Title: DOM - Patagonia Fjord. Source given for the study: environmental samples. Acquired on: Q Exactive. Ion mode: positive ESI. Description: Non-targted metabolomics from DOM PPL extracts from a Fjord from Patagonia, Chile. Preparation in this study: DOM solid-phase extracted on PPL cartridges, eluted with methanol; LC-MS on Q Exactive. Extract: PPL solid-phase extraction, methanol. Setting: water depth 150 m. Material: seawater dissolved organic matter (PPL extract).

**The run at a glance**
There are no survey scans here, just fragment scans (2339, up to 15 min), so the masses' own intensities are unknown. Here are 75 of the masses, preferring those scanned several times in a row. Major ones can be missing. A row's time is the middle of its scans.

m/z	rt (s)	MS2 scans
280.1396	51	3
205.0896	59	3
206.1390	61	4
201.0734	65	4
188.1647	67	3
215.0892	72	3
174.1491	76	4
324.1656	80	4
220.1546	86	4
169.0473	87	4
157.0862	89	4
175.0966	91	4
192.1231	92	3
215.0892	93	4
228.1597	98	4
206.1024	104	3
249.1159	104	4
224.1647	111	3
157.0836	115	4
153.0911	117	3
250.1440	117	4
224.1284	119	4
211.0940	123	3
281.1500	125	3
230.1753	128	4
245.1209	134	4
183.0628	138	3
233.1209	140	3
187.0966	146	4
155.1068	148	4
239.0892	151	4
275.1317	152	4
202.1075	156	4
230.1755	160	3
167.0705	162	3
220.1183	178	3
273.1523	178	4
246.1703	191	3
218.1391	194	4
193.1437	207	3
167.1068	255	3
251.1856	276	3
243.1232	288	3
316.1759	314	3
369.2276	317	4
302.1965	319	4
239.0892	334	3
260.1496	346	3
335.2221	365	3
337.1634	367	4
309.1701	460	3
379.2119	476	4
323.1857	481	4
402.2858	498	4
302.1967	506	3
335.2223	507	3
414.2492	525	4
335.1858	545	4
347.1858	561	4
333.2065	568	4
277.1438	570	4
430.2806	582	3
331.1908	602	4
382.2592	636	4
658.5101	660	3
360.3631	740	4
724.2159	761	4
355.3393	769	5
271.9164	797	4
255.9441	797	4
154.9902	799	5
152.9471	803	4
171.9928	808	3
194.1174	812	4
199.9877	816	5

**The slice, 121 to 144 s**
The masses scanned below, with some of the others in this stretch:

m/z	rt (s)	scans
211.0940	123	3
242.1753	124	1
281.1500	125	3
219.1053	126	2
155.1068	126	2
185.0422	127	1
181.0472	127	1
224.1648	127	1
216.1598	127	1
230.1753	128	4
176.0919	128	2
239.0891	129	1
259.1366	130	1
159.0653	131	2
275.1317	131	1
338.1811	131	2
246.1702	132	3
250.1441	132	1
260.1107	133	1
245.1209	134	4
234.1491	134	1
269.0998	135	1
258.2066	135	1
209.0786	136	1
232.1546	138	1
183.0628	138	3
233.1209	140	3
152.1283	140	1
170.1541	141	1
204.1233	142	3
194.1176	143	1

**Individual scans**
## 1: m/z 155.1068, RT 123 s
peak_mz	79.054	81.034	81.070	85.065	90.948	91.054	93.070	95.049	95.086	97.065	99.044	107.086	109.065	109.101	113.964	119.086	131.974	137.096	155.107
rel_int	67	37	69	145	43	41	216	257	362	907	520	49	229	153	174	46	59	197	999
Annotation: Ion formula C9H15O2+; adduct and structure open. (p = 1.00).
Peaks:
  79.054 C6H7+ (loss of C3H8O2)
  81.034 C5H5O+ (loss of C4H10O)
  81.070 C6H9+ (loss of C3H6O2)
  85.065 C5H9O+ (loss of C4H6O)
  91.054 C7H7+
  93.070 C7H9+ (loss of C2H6O2)
  95.049 C6H7O+ (loss of C3H8O)
  95.086 C7H11+ (loss of C2H4O2)
  97.065 C6H9O+ (loss of C3H6O)
  99.044 C5H7O2+ (loss of C4H8)
  107.086 C8H11+ (loss of CH4O2)
  109.065 C7H9O+ (loss of C2H6O)
  109.101 C8H13+ (loss of CH2O2)
  119.086 C9H11+ (loss of 2 H2O)
  137.096 C9H13O+ (loss of H2O)
  155.107 C9H15O2+ precursor

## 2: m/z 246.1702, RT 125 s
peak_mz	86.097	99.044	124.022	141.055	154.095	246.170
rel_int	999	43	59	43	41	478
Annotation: Ion formula probably C12H24NO4+. (p = 0.88).
Peaks:
  86.097 C5H12N+ (loss of C7H12O4)
  99.044 C5H7O2+ (loss of C7H17NO2)
  246.170 C12H24NO4+ precursor

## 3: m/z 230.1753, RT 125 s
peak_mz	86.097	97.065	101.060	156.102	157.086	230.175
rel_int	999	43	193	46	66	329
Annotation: Likely formula C12H23NO3 ([M+H]+, ion C12H24NO3+). (p = 0.74).
Peaks:
  86.097 C5H12N+ (loss of C7H12O3)
  97.065 C6H9O+ (loss of C6H15NO2)
  101.060 C5H9O2+ (loss of C7H15NO)
  156.102 C8H14NO2+ (loss of C4H10O)
  157.086 C8H13O3+ (loss of C4H11N)
  230.175 C12H24NO3+ precursor

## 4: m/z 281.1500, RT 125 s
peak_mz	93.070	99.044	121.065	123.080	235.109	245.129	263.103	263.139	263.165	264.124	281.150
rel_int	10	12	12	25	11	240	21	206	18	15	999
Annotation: Ion formula C14H21N2O4+; adduct and structure open. (p = 1.00).
Peaks:
  93.070 C7H9+ (loss of C7H12N2O4)
  99.044 C5H7O2+ (loss of C9H14N2O2)
  245.129 C14H17N2O2+ (loss of 2 H2O)
  263.139 C14H19N2O3+ (loss of H2O)
  281.150 C14H21N2O4+ precursor

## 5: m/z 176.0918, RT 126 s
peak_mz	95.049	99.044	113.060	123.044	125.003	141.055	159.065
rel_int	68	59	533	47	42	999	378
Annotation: Likely formula C7H10O4 ([M+NH4]+, ion C7H14NO4+). (p = 0.94).
Peaks:
  95.049 C6H7O+
  99.044 C5H7O2+ (loss of C2H7NO2)
  113.060 C6H9O2+ (loss of CH5NO2)
  123.044 C7H7O2+ (loss of 2 H2O + NH3)
  141.055 C7H9O3+ (loss of H2O + NH3)
  159.065 C7H11O4+ (loss of NH3)

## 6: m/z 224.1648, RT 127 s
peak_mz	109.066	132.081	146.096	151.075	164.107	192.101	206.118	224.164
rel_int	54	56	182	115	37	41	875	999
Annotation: Ion formula probably C13H22NO2+.

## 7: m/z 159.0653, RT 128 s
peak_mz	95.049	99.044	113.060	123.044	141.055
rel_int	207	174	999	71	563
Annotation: Comes out with scan 5, and the two masses fit one molecule, C7H10O4, as [M+NH4]+ there and [M+H]+ here. So this ion is probably C7H11O4+.
Peaks:
  95.049 C6H7O+ (loss of CH2O2 + H2O)
  99.044 C5H7O2+ (loss of C2H4O2)
  113.060 C6H9O2+ (loss of CH2O2)
  123.044 C7H7O2+ (loss of 2 H2O)
  141.055 C7H9O3+ (loss of H2O)

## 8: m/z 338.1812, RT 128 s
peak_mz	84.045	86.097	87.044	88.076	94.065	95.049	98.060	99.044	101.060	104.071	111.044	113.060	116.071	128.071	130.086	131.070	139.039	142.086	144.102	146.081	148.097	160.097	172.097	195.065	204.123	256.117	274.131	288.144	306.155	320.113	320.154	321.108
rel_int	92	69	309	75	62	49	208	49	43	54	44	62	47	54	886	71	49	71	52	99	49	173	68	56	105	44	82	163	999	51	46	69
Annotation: Likely formula C14H27NO8 ([M+H]+, ion C14H28NO8+). (p = 0.98).
Peaks:
  84.045 C4H6NO+
  86.097 C5H12N+
  87.044 C4H7O2+
  88.076 C4H10NO+
  94.065 C6H8N+
  95.049 C6H7O+
  98.060 C5H8NO+
  99.044 C5H7O2+
  101.060 C5H9O2+
  104.071 C4H10NO2+
  111.044 C6H7O2+
  113.060 C6H9O2+
  116.071 C5H10NO2+
  128.071 C6H10NO2+
  130.086 C6H12NO2+
  131.070 C6H11O3+
  139.039 C7H7O3+
  142.086 C7H12NO2+ (loss of C7H16O6)
  144.102 C7H14NO2+ (loss of C7H14O6)
  146.081 C6H12NO3+ (loss of C8H16O5)
  148.097 C6H14NO3+ (loss of C8H14O5)
  160.097 C7H14NO3+ (loss of C7H14O5)
  172.097 C8H14NO3+ (loss of C6H14O5)
  204.123 C9H18NO4+ (loss of C5H10O4)
  288.144 C13H22NO6+
  306.155 C13H24NO7+ (loss of CH4O)

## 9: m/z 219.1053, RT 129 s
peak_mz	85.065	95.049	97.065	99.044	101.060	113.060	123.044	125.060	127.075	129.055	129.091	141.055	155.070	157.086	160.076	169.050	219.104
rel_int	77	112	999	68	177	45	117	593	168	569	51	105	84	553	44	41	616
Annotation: Ion formula probably C10H19O3S+. (p = 0.88).
Peaks:
  85.065 C5H9O+ (loss of C5H10O2S)
  95.049 C6H7O+
  97.065 C6H9O+ (loss of C4H10O2S)
  99.044 C5H7O2+ (loss of C5H12OS)
  101.060 C5H9O2+ (loss of C5H10OS)
  113.060 C6H9O2+ (loss of C4H10OS)
  123.044 C7H7O2+
  127.075 C7H11O2+ (loss of C3H8OS)
  129.055 C6H9O3+ (loss of C4H10S)
  129.091 C7H13O2+ (loss of C3H6OS)
  141.055 C7H9O3+
  155.070 C8H11O3+
  157.086 C8H13O3+ (loss of C2H6S)
  219.104 C10H19O3S+ precursor

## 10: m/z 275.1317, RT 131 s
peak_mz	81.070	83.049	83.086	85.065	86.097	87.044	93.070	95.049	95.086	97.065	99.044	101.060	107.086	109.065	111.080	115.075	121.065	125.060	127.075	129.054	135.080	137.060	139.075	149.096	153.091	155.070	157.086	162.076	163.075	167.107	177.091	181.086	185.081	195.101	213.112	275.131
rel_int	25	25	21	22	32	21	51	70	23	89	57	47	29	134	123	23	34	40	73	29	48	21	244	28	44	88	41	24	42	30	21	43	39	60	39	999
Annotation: Low-mass fragments fit 167.107 C10H15O2+, 162.076 C6H12NO4+, 157.086 C8H13O3+, 155.070 C8H11O3+, 153.091 C9H13O2+, 139.075 C8H11O2+, 129.054 C6H9O3+, 127.075 C7H11O2+, 115.075 C6H11O2+, 111.080 C7H11O+, 109.065 C7H9O+, 107.086 C8H11+, 101.060 C5H9O2+, 99.044 C5H7O2+, 97.065 C6H9O+, 95.086 C7H11+, 95.049 C6H7O+, 93.070 C7H9+, 87.044 C4H7O2+, 85.065 C5H9O+, 83.086 C6H11+, 83.049 C5H7O+, 81.070 C6H9+.

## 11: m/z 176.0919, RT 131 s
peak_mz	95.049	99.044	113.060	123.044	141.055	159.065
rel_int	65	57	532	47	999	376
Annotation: Likely formula C7H10O4 ([M+NH4]+, ion C7H14NO4+). (p = 0.94).
Peaks:
  95.049 C6H7O+
  99.044 C5H7O2+ (loss of C2H7NO2)
  113.060 C6H9O2+ (loss of CH5NO2)
  123.044 C7H7O2+ (loss of 2 H2O + NH3)
  141.055 C7H9O3+ (loss of H2O + NH3)
  159.065 C7H11O4+ (loss of NH3)

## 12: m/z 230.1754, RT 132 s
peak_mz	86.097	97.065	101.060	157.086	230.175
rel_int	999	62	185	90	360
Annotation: Likely formula C12H23NO3 ([M+H]+, ion C12H24NO3+). (p = 0.74).
Peaks:
  86.097 C5H12N+ (loss of C7H12O3)
  97.065 C6H9O+ (loss of C6H15NO2)
  101.060 C5H9O2+ (loss of C7H15NO)
  157.086 C8H13O3+ (loss of C4H11N)
  230.175 C12H24NO3+ precursor

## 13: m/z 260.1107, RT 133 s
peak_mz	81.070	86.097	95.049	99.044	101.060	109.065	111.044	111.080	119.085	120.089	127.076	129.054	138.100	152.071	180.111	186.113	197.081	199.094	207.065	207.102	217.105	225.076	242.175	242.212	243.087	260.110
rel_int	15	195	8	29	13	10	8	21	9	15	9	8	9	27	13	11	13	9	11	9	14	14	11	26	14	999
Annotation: Likely formula C9H19NO6 ([M+Na]+, ion C9H19NNaO6+). Another ion of the same compound would help confirm this. (p = 0.80).
Peaks:
  81.070 C6H9+
  86.097 C5H12N+ (loss of C4H7NaO6)
  95.049 C6H7O+
  99.044 C5H7O2+
  101.060 C5H9O2+ (loss of C4H10NNaO4)
  109.065 C7H9O+
  111.044 C6H7O2+
  111.080 C7H11O+
  119.085 C9H11+
  127.076 C7H11O2+
  129.054 C6H9O3+
  152.071 C8H10NO2+
  186.113 C9H16NO3+
  199.094 C8H16NaO4+ (loss of CH3NO2)
  217.105 C8H18NaO5+ (loss of HNCO)
  260.110 C9H19NNaO6+ precursor

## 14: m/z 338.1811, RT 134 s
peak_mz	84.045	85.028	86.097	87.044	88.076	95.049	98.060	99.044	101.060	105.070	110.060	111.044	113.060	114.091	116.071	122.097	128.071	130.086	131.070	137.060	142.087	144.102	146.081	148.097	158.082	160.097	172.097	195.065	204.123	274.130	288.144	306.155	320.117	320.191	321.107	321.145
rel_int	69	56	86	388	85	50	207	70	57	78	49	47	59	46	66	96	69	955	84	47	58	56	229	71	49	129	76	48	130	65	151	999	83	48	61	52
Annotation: Likely formula C14H27NO8 ([M+H]+, ion C14H28NO8+). (p = 0.98).
Peaks:
  84.045 C4H6NO+
  85.028 C4H5O2+
  86.097 C5H12N+
  87.044 C4H7O2+
  88.076 C4H10NO+
  95.049 C6H7O+
  98.060 C5H8NO+
  99.044 C5H7O2+
  101.060 C5H9O2+
  105.070 C8H9+
  110.060 C6H8NO+
  111.044 C6H7O2+
  113.060 C6H9O2+
  114.091 C6H12NO+
  116.071 C5H10NO2+
  122.097 C8H12N+
  128.071 C6H10NO2+
  130.086 C6H12NO2+
  131.070 C6H11O3+
  137.060 C8H9O2+
  142.087 C7H12NO2+ (loss of C7H16O6)
  144.102 C7H14NO2+ (loss of C7H14O6)
  146.081 C6H12NO3+ (loss of C8H16O5)
  148.097 C6H14NO3+ (loss of C8H14O5)
  158.082 C7H12NO3+ (loss of C7H16O5)
  160.097 C7H14NO3+ (loss of C7H14O5)
  172.097 C8H14NO3+ (loss of C6H14O5)
  204.123 C9H18NO4+ (loss of C5H10O4)
  288.144 C13H22NO6+
  306.155 C13H24NO7+ (loss of CH4O)

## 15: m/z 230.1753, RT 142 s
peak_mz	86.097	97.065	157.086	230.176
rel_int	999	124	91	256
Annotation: Likely formula C12H23NO3 ([M+H]+, ion C12H24NO3+). (p = 0.73).
Peaks:
  86.097 C5H12N+ (loss of C7H12O3)
  97.065 C6H9O+ (loss of C6H15NO2)
  157.086 C8H13O3+ (loss of C4H11N)
  230.176 C12H24NO3+ precursor

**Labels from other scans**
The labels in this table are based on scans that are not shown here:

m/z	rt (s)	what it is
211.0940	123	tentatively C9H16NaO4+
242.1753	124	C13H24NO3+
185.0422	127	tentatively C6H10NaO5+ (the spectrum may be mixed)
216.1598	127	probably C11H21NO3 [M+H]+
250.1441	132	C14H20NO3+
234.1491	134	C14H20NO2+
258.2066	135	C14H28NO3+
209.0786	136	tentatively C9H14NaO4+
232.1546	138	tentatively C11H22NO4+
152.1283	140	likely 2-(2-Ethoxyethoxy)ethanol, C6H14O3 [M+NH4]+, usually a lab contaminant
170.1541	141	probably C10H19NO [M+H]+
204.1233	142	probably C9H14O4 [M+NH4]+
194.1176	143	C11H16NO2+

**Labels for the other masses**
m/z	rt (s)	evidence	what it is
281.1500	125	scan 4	C14H21N2O4+
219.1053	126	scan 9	tentatively C10H19O3S+
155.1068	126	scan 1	C9H15O2+
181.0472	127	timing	probably [M+Na]+ of the molecule that gives 176.0919 (C7H10O4)
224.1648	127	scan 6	tentatively C13H22NO2+
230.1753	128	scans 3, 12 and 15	probably C12H23NO3 [M+H]+
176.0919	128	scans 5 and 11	probably C7H10O4 [M+NH4]+
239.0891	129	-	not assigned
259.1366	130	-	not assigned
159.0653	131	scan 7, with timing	probably [M+H]+ of the molecule that gives 176.0919 (C7H10O4)
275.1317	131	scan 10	not assigned
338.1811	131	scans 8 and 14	probably C14H27NO8 [M+H]+
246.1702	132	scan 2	tentatively C12H24NO4+
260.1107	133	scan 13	probably C9H19NO6 [M+Na]+
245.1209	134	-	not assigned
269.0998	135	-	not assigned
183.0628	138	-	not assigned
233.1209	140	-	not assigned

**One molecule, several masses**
- At 128 s, 3 masses probably come from one molecule, C7H10O4: 176.0919 [M+NH4]+, 159.0653 [M+H]+ and 181.0472 [M+Na]+.